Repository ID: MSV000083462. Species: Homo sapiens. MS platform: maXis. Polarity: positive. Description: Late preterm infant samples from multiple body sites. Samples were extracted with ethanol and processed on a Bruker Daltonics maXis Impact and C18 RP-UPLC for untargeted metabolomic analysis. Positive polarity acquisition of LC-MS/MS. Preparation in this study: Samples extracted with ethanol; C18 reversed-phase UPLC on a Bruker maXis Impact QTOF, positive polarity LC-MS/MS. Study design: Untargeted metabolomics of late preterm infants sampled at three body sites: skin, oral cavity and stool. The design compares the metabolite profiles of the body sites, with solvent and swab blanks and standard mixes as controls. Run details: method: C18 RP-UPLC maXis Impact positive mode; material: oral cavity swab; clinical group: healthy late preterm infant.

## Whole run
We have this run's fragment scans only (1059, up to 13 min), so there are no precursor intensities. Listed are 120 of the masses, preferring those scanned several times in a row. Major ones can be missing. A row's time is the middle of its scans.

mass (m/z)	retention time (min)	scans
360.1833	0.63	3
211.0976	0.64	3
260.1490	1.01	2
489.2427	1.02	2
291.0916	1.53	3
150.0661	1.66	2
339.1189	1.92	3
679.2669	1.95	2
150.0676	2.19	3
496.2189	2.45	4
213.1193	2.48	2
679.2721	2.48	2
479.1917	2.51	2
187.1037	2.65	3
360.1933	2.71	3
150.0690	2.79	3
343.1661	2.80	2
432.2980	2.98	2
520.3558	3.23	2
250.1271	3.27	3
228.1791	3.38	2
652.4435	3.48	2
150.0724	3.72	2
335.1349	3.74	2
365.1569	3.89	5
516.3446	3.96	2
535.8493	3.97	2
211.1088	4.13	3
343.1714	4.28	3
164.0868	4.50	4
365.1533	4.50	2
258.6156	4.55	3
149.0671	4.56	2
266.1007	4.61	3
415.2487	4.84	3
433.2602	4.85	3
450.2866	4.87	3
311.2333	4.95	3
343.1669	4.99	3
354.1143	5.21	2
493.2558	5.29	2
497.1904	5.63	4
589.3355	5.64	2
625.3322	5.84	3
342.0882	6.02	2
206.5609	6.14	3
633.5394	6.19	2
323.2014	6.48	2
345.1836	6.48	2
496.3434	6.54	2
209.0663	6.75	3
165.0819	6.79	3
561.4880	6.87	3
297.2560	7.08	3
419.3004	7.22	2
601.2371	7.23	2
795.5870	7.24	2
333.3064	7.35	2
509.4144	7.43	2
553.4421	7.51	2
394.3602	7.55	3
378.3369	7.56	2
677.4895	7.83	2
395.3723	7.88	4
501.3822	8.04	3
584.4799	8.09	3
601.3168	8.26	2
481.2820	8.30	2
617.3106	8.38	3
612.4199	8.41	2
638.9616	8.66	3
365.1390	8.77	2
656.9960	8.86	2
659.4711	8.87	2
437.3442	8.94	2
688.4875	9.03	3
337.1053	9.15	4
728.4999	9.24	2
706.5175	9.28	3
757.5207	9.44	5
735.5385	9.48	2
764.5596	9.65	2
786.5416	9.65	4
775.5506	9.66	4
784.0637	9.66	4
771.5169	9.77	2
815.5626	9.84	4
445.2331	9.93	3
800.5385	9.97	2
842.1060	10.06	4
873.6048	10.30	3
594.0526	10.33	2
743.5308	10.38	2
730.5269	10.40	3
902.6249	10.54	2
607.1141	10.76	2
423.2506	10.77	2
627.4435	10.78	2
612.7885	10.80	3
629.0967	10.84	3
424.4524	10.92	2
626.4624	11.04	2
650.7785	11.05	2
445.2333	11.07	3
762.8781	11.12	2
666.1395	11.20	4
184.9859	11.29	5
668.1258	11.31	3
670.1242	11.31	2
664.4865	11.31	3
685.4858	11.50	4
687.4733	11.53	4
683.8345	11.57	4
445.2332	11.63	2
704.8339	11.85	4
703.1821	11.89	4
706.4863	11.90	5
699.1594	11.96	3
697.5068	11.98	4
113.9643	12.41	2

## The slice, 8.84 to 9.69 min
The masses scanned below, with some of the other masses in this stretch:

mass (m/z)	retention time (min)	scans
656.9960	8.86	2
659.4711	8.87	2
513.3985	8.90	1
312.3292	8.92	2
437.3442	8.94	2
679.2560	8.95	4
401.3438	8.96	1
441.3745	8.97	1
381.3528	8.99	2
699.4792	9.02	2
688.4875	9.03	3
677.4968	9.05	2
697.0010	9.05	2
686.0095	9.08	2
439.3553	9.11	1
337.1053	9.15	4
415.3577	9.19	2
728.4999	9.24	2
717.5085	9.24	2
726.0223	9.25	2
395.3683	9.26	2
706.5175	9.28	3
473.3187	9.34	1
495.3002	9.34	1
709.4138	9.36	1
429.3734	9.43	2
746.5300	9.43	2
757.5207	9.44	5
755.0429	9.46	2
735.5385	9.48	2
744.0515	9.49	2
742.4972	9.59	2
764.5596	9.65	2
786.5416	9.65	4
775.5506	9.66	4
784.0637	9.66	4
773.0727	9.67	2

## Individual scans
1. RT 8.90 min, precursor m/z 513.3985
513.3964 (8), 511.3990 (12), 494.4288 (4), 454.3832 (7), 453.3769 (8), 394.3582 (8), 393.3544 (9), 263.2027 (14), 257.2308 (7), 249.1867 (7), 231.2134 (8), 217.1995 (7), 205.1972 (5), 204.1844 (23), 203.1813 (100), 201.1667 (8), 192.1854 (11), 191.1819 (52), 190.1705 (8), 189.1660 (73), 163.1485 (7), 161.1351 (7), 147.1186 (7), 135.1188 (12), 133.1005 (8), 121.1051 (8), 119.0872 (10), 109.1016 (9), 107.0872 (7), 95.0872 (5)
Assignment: Best ion formula, uncertain: C33H53O4+. Estimated probability 0.78.

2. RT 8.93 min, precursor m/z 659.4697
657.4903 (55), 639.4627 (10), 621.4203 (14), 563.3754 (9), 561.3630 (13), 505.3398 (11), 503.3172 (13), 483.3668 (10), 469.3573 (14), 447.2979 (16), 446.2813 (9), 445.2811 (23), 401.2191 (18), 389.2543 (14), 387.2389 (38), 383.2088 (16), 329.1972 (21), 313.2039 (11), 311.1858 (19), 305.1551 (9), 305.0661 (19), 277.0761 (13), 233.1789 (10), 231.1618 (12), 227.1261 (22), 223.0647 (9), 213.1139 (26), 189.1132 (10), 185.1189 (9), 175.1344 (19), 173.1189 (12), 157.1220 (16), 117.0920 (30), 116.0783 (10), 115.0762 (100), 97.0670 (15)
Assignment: Neutral losses: HF to 639.4627. Fragments with one fitting formula: 97.0670 C6H9O+. Formula: undetermined. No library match.

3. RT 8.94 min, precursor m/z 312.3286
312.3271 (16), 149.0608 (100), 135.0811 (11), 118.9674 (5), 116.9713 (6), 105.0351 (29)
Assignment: The ion is C20H42NO+. A better scan would help confirm this. Much of the strong signal is not assigned to this ion.

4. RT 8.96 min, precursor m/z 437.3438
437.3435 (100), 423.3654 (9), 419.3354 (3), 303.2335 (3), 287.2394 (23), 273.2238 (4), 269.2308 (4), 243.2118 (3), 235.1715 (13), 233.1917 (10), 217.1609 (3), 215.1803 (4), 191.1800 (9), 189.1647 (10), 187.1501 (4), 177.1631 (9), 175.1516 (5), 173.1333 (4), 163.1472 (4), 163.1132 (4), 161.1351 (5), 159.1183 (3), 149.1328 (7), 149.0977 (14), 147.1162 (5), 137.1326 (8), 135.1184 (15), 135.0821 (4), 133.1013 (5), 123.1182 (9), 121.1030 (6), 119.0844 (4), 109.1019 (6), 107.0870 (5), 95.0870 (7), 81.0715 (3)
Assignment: Neutral losses: H2O to 419.3354. Ion C30H45O2+, likely [M+H]+ of C30H44O2; structure open. A better scan would help confirm this. Estimated probability 0.70.
Possible structures for C30H44O2 [M+H]+ (probability):
CC1CCC2(C)CCC3(C)C(=CC(=O)C4C5(C)C=CC(=O)C(C)(C)C5CCC43C)C2C1C (in silico) (10%)
CC1(C)CCC2(C)CCC3(C)C(=CC(=O)C4C5(C)C=CC(=O)C(C)(C)C5CCC43C)C2C1 (in silico) (9%)
other (81%)

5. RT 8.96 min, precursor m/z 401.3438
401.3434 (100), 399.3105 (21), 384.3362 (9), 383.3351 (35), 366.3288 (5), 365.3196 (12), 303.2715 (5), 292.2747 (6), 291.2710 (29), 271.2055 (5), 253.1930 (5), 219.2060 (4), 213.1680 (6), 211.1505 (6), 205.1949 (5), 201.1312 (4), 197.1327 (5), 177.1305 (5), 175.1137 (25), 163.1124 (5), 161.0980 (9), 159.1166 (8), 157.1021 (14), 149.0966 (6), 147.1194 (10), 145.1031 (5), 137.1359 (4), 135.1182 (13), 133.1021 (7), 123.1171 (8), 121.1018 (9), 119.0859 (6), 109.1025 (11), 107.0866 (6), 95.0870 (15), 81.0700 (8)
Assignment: Neutral losses: H2O to 383.3351. Ion C27H45O2+, likely [M+H]+ of C27H44O2; structure open. A better scan would help confirm this. Estimated probability 0.79.
Possible structures for C27H44O2 [M+H]+ (probability):
7-Oxocholesterol, CC(C)CCCC(C)C1CCC2C3C(=O)C=C4CC(O)CCC4(C)C3CCC12C (37%)
5.alpha.Cholest-7-ene-3.beta.ol-6-one, CC(C)CCCC(C)C1CCC2C3=CC(=O)C4CC(O)CCC4(C)C3CCC21C (7%)
C=C1CCC(O)CC1=CC=C1CC(O)CC2(C)C1CCC2C(C)CCCC(C)C (6%)
CC(C)CCCC(C)C1CCC2C3=C(C(=O)CC21C)C1(C)CCC(O)CC1CC3 (5%)
Colestolone, CC(C)CCCC(C)C1CC(=O)C2=C3CCC4CC(O)CCC4(C)C3CCC21C (5%)
other (40%)

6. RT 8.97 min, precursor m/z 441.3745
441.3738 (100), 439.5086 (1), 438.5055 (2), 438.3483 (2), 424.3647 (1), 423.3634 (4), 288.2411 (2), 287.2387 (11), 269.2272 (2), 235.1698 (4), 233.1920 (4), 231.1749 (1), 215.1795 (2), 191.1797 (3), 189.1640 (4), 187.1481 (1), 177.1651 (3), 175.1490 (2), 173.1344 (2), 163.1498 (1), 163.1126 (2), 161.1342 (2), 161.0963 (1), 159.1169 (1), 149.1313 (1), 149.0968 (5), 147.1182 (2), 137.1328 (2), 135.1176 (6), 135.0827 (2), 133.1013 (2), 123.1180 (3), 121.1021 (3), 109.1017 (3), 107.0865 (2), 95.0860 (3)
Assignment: Neutral losses: H2O to 423.3634. Ion C30H49O2+, likely [M+H]+ of C30H48O2; structure open. A better scan would help confirm this. Estimated probability 0.91.
Possible structures for C30H48O2 [M+H]+ (probability):
11-oxo-alpha-amyrin, CC1CCC2(C)CCC3(C)C(=CC(=O)C4C5(C)CCC(O)C(C)(C)C5CCC43C)C2C1C (26%)
11-oxo-beta-amyrin, CC1(C)CCC2(C)CCC3(C)C(=CC(=O)C4C5(C)CCC(O)C(C)(C)C5CCC43C)C2C1 (18%)
other (56%)

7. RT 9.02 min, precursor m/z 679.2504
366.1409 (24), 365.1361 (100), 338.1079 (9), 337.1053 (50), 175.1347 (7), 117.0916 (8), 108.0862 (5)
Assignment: Formula candidates: C29H43O18+ 0.13; C40H39O10+ 0.09. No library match.

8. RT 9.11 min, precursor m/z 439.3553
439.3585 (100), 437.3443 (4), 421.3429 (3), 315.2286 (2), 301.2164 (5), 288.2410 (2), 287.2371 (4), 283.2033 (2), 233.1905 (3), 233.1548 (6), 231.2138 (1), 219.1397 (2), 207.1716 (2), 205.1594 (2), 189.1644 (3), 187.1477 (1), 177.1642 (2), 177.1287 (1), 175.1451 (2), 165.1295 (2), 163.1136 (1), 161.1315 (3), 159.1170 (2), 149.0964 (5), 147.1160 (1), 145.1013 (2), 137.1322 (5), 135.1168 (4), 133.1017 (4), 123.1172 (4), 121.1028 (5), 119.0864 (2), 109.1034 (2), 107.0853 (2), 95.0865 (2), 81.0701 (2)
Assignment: Neutral losses: H2O to 421.3429. Ion C30H47O2+, likely [M+H]+ of C30H46O2; structure open. A better scan would help confirm this. Estimated probability 0.88.
Possible structures for C30H46O2 [M+H]+ (probability):
CC1(CO)CCC2(C)CCC3(C)C(=CC(=O)C4C5(C)CC=CC(C)(C)C5CCC43C)C2C1 (6%)
CC1CCC2(C)CCC3(C)C(=CC(=O)C4C5(C)CCC(=O)C(C)(C)C5CCC43C)C2C1C (5%)
Olean-12-ene-3,11-dione, CC1(C)CCC2(C)CCC3(C)C(=CC(=O)C4C5(C)CCC(=O)C(C)(C)C5CCC43C)C2C1 (5%)
other (84%)

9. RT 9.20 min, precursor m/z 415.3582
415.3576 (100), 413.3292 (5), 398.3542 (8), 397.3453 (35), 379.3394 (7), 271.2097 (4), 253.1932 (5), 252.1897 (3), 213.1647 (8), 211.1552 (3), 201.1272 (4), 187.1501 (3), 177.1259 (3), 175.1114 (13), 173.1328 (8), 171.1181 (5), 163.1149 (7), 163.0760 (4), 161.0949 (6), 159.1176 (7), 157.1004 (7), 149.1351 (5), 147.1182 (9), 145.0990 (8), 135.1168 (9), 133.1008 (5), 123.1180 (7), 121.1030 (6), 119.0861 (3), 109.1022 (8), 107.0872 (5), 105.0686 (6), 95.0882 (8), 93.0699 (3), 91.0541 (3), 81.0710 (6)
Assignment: Ion C28H47O2+, likely [M+H]+ of C28H46O2; structure open. Estimated probability 0.79. Class: Steroids and steroid derivatives.
Possible structures for C28H46O2 [M+H]+ (probability):
CC(C)C(C)CCC(C)C1CCC2C3C(C=O)=C4CC(O)CCC4(C)C3CCC12C (15%)
CC(CCCC(C)(C)C)C1CCC2C3C(=O)C=C4CC(O)CCC4(C)C3CCC12C (3%)
other (82%)

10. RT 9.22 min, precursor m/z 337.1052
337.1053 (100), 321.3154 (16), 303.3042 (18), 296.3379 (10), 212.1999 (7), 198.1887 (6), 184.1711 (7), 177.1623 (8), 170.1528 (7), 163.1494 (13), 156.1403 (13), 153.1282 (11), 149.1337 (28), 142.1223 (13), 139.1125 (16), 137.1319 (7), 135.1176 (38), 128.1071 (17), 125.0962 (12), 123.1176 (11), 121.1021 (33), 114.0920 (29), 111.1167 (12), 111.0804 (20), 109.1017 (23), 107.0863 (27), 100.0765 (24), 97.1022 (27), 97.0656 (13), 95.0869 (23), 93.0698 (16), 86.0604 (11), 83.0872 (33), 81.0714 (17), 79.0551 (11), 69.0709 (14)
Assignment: Best ion formula, uncertain: C18H18NaO5+. A better scan would help confirm this. Estimated probability 0.77.

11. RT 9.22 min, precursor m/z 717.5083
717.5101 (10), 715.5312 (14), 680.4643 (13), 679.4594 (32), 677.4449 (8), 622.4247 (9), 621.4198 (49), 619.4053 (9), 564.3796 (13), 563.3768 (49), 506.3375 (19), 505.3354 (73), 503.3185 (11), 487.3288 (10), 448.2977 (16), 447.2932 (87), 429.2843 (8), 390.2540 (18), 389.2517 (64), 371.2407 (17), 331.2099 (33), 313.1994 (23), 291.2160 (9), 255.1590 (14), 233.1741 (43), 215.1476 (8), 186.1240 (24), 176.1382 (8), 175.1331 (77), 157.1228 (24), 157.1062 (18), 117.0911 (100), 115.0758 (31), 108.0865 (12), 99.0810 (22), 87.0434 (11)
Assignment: Fragments with one fitting formula: 87.0434 C4H7O2+. Formula candidates: C39H74O9P+ 0.39; C46H69O6+ 0.10. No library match.

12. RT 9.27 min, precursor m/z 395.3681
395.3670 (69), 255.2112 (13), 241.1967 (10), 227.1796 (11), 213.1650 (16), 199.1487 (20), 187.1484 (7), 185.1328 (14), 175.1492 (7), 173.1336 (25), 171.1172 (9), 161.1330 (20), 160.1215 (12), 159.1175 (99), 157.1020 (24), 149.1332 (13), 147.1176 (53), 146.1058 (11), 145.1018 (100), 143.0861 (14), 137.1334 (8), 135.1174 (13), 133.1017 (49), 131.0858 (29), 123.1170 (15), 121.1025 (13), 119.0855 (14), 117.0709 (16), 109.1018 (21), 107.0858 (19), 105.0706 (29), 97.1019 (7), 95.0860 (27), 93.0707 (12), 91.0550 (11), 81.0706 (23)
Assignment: Best ion formula, uncertain: C29H47+. Estimated probability 0.88. Class: Steroids and steroid derivatives.
Possible structures (probability):
Ikshusterol, CCC(CCC(C)C1CCC2C3C(O)C=C4CC(O)CCC4(C)C3CCC12C)C(C)C as [M+H-2H2O]+ (19%)
Stigmast-4-ene-3,6-diol, CCC(CCC(C)C1CCC2C3CC(O)C4=CC(O)CCC4(C)C3CCC12C)C(C)C as [M+H-2H2O]+ (4%)
CCC(CCC(C)C1CCC2C3C=CC4=CC=CCC4(C)C3CCC12C)C(C)C as [M+H]+ (4%)
other (73%)

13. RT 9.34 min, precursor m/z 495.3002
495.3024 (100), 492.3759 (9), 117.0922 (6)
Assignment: The ion is C29H45NaO3P+. This ion alone may not settle the call.

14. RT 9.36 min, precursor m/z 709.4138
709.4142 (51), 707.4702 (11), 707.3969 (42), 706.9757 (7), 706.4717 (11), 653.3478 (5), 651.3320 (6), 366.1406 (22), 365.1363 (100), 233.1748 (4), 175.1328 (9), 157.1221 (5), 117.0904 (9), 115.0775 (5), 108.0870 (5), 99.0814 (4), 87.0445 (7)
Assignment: Fragments with one fitting formula: 115.0775 C6H11O2+, 87.0445 C4H7O2+. Formula: undetermined. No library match.

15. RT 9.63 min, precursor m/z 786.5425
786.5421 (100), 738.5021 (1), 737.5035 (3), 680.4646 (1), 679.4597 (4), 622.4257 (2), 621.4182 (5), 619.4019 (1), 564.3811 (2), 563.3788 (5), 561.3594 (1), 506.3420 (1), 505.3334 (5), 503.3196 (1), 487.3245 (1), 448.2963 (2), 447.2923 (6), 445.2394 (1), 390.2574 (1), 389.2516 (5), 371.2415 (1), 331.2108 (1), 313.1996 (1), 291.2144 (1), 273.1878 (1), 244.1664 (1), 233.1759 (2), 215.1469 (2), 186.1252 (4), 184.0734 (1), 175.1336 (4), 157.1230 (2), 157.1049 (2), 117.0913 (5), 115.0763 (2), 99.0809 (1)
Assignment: Likely the lipid PC O-36:6 (C44H78NO7P, [M+Na]+). This ion alone may not settle the call. Estimated probability 0.75.

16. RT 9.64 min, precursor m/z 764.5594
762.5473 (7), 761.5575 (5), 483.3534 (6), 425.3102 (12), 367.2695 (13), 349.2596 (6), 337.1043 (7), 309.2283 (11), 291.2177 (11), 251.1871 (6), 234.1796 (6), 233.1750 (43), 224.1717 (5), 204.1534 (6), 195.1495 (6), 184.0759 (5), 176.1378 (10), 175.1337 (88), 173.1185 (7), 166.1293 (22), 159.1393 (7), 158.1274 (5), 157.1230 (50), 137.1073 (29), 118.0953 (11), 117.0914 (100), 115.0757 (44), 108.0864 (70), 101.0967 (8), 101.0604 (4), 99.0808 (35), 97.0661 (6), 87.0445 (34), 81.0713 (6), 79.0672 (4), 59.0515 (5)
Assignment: Elutes with scan 15, and together they fit one molecule, C44H78NO7P, as [M+Na]+ there and [M+H]+ here. That would make the ion C44H79NO7P+.

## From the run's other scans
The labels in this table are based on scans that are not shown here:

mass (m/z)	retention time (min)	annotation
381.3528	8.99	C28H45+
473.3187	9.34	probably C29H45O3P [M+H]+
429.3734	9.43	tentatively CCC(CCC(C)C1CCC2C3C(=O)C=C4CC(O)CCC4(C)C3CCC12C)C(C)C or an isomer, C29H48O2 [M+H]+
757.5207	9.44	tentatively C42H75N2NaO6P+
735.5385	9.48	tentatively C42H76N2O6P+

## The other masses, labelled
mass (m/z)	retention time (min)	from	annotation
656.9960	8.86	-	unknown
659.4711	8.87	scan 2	unknown
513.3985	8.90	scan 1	tentatively C33H53O4+
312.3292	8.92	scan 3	probably C20H42NO+ (the spectrum may be mixed)
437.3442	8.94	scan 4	probably C30H44O2 [M+H]+
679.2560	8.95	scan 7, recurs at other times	unknown (perhaps background, or a peak's tail)
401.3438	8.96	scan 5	probably C27H44O2 [M+H]+
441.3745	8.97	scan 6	probably C30H48O2 [M+H]+
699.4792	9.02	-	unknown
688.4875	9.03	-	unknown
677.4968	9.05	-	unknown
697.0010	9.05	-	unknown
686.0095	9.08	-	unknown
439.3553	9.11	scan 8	probably C30H46O2 [M+H]+
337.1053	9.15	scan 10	tentatively C18H18NaO5+
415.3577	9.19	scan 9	probably C28H46O2 [M+H]+
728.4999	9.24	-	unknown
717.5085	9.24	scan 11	unknown
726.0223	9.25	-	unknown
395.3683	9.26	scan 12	tentatively C29H47+
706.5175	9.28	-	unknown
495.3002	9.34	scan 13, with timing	probably [M+Na]+ of the molecule that gives 473.3187 (C29H45O3P)
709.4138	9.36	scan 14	unknown
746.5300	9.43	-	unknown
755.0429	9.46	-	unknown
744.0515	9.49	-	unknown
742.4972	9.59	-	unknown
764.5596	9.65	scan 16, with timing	probably [M+H]+ of the molecule that gives 786.5416 (likely PC O-36:6)
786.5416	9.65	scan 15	likely PC O-36:6, C44H78NO7P [M+Na]+
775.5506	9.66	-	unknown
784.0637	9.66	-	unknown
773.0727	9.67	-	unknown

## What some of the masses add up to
- At 9.34 min, 2 masses probably come from one molecule, C29H45O3P: 473.3187 [M+H]+ and 495.3002 [M+Na]+.
- At 9.65 min, 2 masses probably come from one molecule, likely PC O-36:6 (C44H78NO7P): 786.5416 [M+Na]+ and 764.5596 [M+H]+.